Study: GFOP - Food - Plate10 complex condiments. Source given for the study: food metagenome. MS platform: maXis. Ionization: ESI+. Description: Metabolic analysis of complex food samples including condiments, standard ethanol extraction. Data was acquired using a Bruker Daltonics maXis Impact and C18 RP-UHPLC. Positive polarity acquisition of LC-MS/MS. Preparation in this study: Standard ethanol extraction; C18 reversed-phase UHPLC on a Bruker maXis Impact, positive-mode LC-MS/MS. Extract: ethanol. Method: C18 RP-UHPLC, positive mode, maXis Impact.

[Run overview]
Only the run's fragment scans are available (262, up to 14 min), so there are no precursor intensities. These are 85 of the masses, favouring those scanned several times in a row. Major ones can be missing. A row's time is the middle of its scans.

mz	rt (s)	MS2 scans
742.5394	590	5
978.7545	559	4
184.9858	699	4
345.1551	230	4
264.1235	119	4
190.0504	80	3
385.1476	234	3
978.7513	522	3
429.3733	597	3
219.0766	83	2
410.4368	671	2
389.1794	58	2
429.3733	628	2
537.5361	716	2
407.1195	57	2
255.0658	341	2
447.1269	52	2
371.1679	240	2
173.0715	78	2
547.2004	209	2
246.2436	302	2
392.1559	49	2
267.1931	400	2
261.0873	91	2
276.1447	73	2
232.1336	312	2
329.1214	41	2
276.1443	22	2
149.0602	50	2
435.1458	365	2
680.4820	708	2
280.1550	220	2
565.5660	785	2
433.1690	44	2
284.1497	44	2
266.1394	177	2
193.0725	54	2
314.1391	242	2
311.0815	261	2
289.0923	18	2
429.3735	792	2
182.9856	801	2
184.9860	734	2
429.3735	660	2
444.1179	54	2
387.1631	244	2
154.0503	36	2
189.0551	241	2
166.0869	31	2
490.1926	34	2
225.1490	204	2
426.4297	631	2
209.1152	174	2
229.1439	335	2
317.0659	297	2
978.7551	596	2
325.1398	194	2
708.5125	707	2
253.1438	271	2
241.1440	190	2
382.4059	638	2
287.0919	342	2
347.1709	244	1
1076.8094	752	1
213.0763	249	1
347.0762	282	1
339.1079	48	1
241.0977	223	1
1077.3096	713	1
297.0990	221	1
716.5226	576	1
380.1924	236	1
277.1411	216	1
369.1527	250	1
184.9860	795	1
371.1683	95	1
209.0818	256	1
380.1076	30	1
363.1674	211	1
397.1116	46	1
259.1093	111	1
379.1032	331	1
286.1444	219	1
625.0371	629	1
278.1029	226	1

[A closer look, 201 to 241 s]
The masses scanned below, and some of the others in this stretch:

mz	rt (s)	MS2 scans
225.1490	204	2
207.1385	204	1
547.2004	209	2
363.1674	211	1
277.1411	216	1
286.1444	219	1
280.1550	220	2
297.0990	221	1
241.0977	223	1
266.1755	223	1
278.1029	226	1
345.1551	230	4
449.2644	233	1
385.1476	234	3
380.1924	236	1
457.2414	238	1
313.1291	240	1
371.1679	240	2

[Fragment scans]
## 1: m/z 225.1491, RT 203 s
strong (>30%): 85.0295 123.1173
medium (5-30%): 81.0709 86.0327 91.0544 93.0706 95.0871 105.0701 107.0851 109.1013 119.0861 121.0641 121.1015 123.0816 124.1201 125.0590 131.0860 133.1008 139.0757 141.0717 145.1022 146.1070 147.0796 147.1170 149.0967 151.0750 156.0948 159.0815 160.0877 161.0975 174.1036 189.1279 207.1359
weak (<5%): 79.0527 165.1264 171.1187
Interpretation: C13H21O3+; most likely C13H20O3 as [M+H]+. No structure assigned.
Peak assignments:
  81.0709 = C6H9+
  85.0295 = C4H5O2+
  91.0544 = C7H7+
  93.0706 = C7H9+
  105.0701 = C8H9+
  107.0851 = C8H11+
  109.1013 = C8H13+
  119.0861 = C9H11+
  121.1015 = C9H13+
  123.0816 = C8H11O+
  123.1173 = C9H15+
  131.0860 = C10H11+
  133.1008 = C10H13+ (C3H8O3 lost)
  139.0757 = C8H11O2+ (C5H10O lost)
  145.1022 = C11H13+
  147.1170 = C11H15+ (C2H6O3 lost)
  149.0967 = C10H13O+ (C3H8O2 lost)
  151.0750 = C9H11O2+ (C4H10O lost)
  159.0815 = C11H11O+
  161.0975 = C11H13O+
  189.1279 = C13H17O+ (2 H2O lost)

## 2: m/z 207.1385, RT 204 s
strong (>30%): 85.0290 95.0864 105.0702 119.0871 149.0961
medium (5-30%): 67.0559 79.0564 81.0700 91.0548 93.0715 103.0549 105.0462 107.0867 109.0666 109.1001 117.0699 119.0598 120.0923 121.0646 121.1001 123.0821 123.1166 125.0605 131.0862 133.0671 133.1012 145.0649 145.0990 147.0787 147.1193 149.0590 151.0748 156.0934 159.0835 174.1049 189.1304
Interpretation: Elutes with scan 1, and together they fit one molecule, C13H20O3, as [M+H]+ there and [M+H-H2O]+ here. That would make the ion C13H19O2+.
Structure candidates for C13H18O2 [M+H]+, most likely first:
  4-Oxo-b-ionone, CC(=O)C=CC1=C(C)C(=O)CCC1(C)C: 0.06
  3,5,5-trimethyl-4-[(E)-3-oxobut-1-enyl]cyclohex-3-en-1-one, CC(=O)C=CC1=C(C)CC(=O)CC1(C)C: 0.04
  other: 0.90
Peak assignments:
  81.0700 = C6H9+
  85.0290 = C4H5O2+
  91.0548 = C7H7+
  95.0864 = C7H11+
  103.0549 = C8H7+
  105.0702 = C8H9+
  107.0867 = C8H11+
  117.0699 = C9H9+ (C4H10O2 lost)
  121.0646 = C8H9O+ (C5H10O lost)
  123.1166 = C9H15+ (C4H4O2 lost)
  125.0605 = C7H9O2+ (C6H10 lost)
  131.0862 = C10H11+ (C3H8O2 lost)
  133.1012 = C10H13+ (C3H6O2 lost)
  145.0649 = C10H9O+
  149.0961 = C10H13O+ (C3H6O lost)

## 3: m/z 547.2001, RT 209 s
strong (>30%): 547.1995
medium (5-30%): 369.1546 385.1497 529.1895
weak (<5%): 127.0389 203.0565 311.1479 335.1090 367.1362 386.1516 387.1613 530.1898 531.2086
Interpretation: Tentative composition C22H36NaO14+.
Peak assignments:
  127.0389 = C6H7O3+
  203.0565 = C8H11O6+
  311.1479 = C14H24NaO6+
  367.1362 = C16H24NaO8+
  369.1546 = C18H25O8+
  385.1497 = C18H25O9+
  529.1895 = C22H34NaO13+ (H2O lost)
  547.1995 = C22H36NaO14+ precursor

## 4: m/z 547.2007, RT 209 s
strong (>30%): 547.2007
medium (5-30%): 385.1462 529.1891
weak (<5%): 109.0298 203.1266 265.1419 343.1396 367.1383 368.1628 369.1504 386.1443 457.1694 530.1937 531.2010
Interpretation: Tentative composition C22H36NaO14+.
Peak assignments:
  265.1419 = C13H22NaO4+
  343.1396 = C16H23O8+
  367.1383 = C16H24NaO8+
  457.1694 = C19H30NaO11+ (C3H6O3 lost)
  529.1891 = C22H34NaO13+ (H2O lost)
  547.2007 = C22H36NaO14+ precursor

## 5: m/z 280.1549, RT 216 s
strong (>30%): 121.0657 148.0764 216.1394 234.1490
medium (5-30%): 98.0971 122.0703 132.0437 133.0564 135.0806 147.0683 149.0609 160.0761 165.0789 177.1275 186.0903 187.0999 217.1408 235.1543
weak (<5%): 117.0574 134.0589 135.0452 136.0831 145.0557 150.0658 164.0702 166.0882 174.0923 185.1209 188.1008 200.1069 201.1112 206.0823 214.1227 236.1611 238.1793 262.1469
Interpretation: The ion is C15H22NO4+.
Peak assignments:
  98.0971 = C6H12N+
  121.0657 = C8H9O+
  135.0806 = C9H11O+
  147.0683 = C9H9NO+•
  148.0764 = C9H10NO+
  149.0609 = C9H9O2+
  160.0761 = C10H10NO+
  174.0923 = C11H12NO+
  177.1275 = C12H17O+
  187.0999 = C12H13NO+•
  200.1069 = C13H14NO+
  216.1394 = C14H18NO+ (CH2O2 + H2O lost)
  234.1490 = C14H20NO2+ (CH2O2 lost)

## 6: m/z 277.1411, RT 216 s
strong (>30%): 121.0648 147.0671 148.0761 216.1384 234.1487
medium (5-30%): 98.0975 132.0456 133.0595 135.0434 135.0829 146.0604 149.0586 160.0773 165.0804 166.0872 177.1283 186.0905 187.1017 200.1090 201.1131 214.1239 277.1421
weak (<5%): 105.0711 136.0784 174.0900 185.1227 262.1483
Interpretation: Fragments with one fitting formula: 147.0671 C7H7N4+, 121.0648 C8H9O+.

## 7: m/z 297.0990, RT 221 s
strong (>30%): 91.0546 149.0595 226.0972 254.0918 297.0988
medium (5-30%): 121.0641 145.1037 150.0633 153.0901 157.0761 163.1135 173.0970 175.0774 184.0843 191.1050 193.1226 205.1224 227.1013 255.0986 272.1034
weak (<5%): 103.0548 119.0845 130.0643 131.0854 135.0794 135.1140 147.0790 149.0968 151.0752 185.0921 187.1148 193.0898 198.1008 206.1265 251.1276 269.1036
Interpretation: Fragments with one fitting formula: 157.0761 C10H9N2+, 91.0546 C7H7+.

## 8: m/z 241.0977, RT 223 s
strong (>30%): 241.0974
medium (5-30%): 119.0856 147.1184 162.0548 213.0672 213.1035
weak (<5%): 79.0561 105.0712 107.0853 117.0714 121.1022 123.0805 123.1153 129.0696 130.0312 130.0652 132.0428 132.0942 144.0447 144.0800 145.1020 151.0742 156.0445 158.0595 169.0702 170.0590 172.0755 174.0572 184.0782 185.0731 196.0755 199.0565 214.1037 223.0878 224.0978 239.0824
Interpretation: C14H13N2O2+; most likely C14H12N2O2 as [M+H]+. No structure assigned.
Peak assignments:
  105.0712 = C8H9+
  129.0696 = C10H9+
  130.0652 = C9H8N+
  144.0447 = C9H6NO+ (C5H7NO lost)
  145.1020 = C11H13+ (C3N2O2 lost)
  156.0445 = C10H6NO+ (C4H7NO lost)
  162.0548 = C9H8NO2+ (C5H5N lost)
  172.0755 = C11H10NO+ (C3H3NO lost)
  196.0755 = C13H10NO+ (CH3NO lost)
  213.0672 = C12H9N2O2+ (C2H4 lost)
  213.1035 = C13H13N2O+ (CO lost)
  223.0878 = C14H11N2O+ (H2O lost)
  241.0974 = C14H13N2O2+ precursor

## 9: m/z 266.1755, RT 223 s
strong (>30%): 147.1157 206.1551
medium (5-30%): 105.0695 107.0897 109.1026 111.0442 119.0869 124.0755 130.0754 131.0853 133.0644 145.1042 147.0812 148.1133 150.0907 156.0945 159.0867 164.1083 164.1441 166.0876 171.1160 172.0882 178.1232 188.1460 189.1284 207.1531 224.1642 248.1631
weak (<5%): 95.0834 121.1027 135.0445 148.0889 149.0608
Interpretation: The ion is C15H24NO3+.
Peak assignments:
  105.0695 = C8H9+
  111.0442 = C6H7O2+
  119.0869 = C9H11+
  124.0755 = C7H10NO+
  131.0853 = C10H11+
  133.0644 = C9H9O+
  135.0445 = C8H7O2+
  147.0812 = C10H11O+
  148.1133 = C10H14N+
  149.0608 = C9H9O2+
  164.1083 = C10H14NO+
  164.1441 = C11H18N+
  166.0876 = C9H12NO2+
  178.1232 = C11H16NO+ (C4H8O2 lost)
  189.1284 = C13H17O+ (C2H7NO2 lost)
  206.1551 = C13H20NO+ (C2H4O2 lost)
  224.1642 = C13H22NO2+ (C2H2O lost)

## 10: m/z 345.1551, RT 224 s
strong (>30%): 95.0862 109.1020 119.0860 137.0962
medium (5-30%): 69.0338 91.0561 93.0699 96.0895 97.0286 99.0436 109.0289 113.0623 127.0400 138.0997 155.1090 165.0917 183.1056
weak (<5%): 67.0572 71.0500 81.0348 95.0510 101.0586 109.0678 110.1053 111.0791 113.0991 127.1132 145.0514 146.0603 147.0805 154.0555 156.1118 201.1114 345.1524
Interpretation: C16H25O8+; most likely C16H24O8 as [M+H]+. No structure assigned.
Peak assignments:
  69.0338 = C4H5O+
  93.0699 = C7H9+
  95.0862 = C7H11+
  97.0286 = C5H5O2+
  99.0436 = C5H7O2+
  109.0289 = C6H5O2+
  109.1020 = C8H13+
  119.0860 = C9H11+
  127.0400 = C6H7O3+
  137.0962 = C9H13O+
  165.0917 = C10H13O2+
  345.1524 = C16H25O8+ precursor

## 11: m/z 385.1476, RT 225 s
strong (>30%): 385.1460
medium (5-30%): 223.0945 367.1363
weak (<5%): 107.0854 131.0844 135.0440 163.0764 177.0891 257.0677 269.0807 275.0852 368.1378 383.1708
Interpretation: C16H26NaO9+; most likely C16H26O9 as [M+Na]+. No structure assigned.
Structure candidates for C16H26O9 [M+Na]+, most likely first:
  CC(O)(COC1OC(CO)C(O)C(O)C1O)C1=C(C(=O)O)CCCC1: 0.22
  CC1=C(COC2OC(CO)C(O)C(O)C2O)C(C(CO)C(=O)O)CC1: 0.05
  other: 0.73
Peak assignments:
  107.0854 = C8H11+
  135.0440 = C8H7O2+
  163.0764 = C10H11O2+
  177.0891 = C9H14NaO2+
  223.0945 = C10H16NaO4+
  367.1363 = C16H24NaO8+ (H2O lost)
  385.1460 = C16H26NaO9+ precursor

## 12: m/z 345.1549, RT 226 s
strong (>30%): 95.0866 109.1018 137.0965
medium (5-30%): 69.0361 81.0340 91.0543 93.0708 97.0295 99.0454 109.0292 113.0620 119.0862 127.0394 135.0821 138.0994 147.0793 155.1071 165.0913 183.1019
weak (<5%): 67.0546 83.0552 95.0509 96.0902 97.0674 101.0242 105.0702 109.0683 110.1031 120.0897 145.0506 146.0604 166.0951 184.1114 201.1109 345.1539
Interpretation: C16H25O8+; most likely C16H24O8 as [M+H]+. No structure assigned.
Peak assignments:
  81.0340 = C5H5O+
  91.0543 = C7H7+
  93.0708 = C7H9+
  95.0866 = C7H11+
  97.0295 = C5H5O2+
  109.0292 = C6H5O2+
  109.1018 = C8H13+
  119.0862 = C9H11+
  127.0394 = C6H7O3+
  137.0965 = C9H13O+
  155.1071 = C9H15O2+
  165.0913 = C10H13O2+
  183.1019 = C10H15O3+
  345.1539 = C16H25O8+ precursor

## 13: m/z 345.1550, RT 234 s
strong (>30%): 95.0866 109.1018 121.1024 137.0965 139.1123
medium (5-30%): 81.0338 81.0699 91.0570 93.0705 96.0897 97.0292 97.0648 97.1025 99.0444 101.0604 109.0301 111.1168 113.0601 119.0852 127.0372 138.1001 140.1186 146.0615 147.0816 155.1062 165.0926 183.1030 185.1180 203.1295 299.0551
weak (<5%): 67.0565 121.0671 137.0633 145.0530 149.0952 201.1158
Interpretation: C16H25O8+; most likely C16H24O8 as [M+H]+. No structure assigned.
Peak assignments:
  81.0338 = C5H5O+
  81.0699 = C6H9+
  93.0705 = C7H9+
  95.0866 = C7H11+
  97.0292 = C5H5O2+
  97.0648 = C6H9O+
  97.1025 = C7H13+
  99.0444 = C5H7O2+
  101.0604 = C5H9O2+
  109.1018 = C8H13+
  111.1168 = C8H15+
  113.0601 = C6H9O2+
  119.0852 = C9H11+
  121.1024 = C9H13+
  137.0965 = C9H13O+
  139.1123 = C9H15O+
  147.0816 = C10H11O+
  155.1062 = C9H15O2+
  183.1030 = C10H15O3+
  185.1180 = C10H17O3+

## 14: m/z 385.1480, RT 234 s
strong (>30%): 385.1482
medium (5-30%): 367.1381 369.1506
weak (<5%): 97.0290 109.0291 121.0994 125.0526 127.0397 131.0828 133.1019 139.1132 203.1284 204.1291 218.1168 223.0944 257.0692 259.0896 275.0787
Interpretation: Tentative composition C16H26NaO9+.
Peak assignments:
  97.0290 = C5H5O2+
  109.0291 = C6H5O2+
  127.0397 = C6H7O3+
  133.1019 = C10H13+
  203.1284 = C10H19O4+
  223.0944 = C10H16NaO4+
  367.1381 = C16H24NaO8+ (H2O lost)
  385.1482 = C16H26NaO9+ precursor

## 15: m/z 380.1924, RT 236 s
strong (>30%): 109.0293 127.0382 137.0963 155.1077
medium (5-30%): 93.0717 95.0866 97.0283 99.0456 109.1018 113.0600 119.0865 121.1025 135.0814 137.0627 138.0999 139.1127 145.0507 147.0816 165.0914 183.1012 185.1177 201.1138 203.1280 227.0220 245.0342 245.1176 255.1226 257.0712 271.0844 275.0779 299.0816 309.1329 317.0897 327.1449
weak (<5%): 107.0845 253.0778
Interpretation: Comes out with scan 11, and the two masses fit one molecule, C16H26O9, as [M+Na]+ there and [M+NH4]+ here. That would make the ion C16H30NO9+.
Peak assignments:
  95.0866 = C7H11+
  97.0283 = C5H5O2+
  109.0293 = C6H5O2+
  109.1018 = C8H13+
  113.0600 = C6H9O2+
  119.0865 = C9H11+
  121.1025 = C9H13+
  135.0814 = C9H11O+
  137.0963 = C9H13O+
  139.1127 = C9H15O+
  145.0507 = C6H9O4+
  147.0816 = C10H11O+
  155.1077 = C9H15O2+
  165.0914 = C10H13O2+
  183.1012 = C10H15O3+
  185.1177 = C10H17O3+
  203.1280 = C10H19O4+
  245.1176 = C15H17O3+
  255.1226 = C13H19O5+
  327.1449 = C16H23O7+ (2 H2O + NH3 lost)

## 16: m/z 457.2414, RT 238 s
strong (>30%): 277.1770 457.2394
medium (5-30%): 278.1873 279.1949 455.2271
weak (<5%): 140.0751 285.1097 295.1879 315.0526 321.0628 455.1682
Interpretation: C21H38NaO9+; most likely C21H38O9 as [M+Na]+. No structure assigned.

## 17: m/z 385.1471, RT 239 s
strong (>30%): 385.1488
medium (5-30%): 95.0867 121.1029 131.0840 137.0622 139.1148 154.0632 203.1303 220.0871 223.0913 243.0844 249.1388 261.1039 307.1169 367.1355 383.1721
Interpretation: Tentative composition C16H26NaO9+. A better scan would help confirm this.

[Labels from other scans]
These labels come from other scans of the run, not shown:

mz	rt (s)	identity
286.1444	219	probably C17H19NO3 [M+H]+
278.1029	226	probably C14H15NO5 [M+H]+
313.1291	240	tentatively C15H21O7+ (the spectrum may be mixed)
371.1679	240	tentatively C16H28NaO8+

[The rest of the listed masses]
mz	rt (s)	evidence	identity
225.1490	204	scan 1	probably C13H20O3 [M+H]+
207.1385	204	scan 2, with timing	probably [M+H-H2O]+ of the molecule that gives 225.1490 (C13H20O3)
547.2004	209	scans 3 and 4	tentatively C22H36NaO14+
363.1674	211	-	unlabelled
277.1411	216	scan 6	unlabelled
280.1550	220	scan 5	C15H22NO4+
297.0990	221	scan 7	unlabelled
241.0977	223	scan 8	probably C14H12N2O2 [M+H]+
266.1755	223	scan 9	C15H24NO3+
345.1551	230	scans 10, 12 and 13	probably C16H24O8 [M+H]+
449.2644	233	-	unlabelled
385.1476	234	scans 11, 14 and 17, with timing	probably [M+Na]+ of the molecule that gives 380.1924 (C16H26O9)
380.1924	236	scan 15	probably C16H26O9 [M+NH4]+
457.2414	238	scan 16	probably C21H38O9 [M+Na]+

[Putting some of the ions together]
- At 204 s, 2 masses probably come from one molecule, C13H20O3: 225.1490 [M+H]+ and 207.1385 [M+H-H2O]+.
- At 236 s, 2 masses probably come from one molecule, C16H26O9: 380.1924 [M+NH4]+ and 385.1476 [M+Na]+.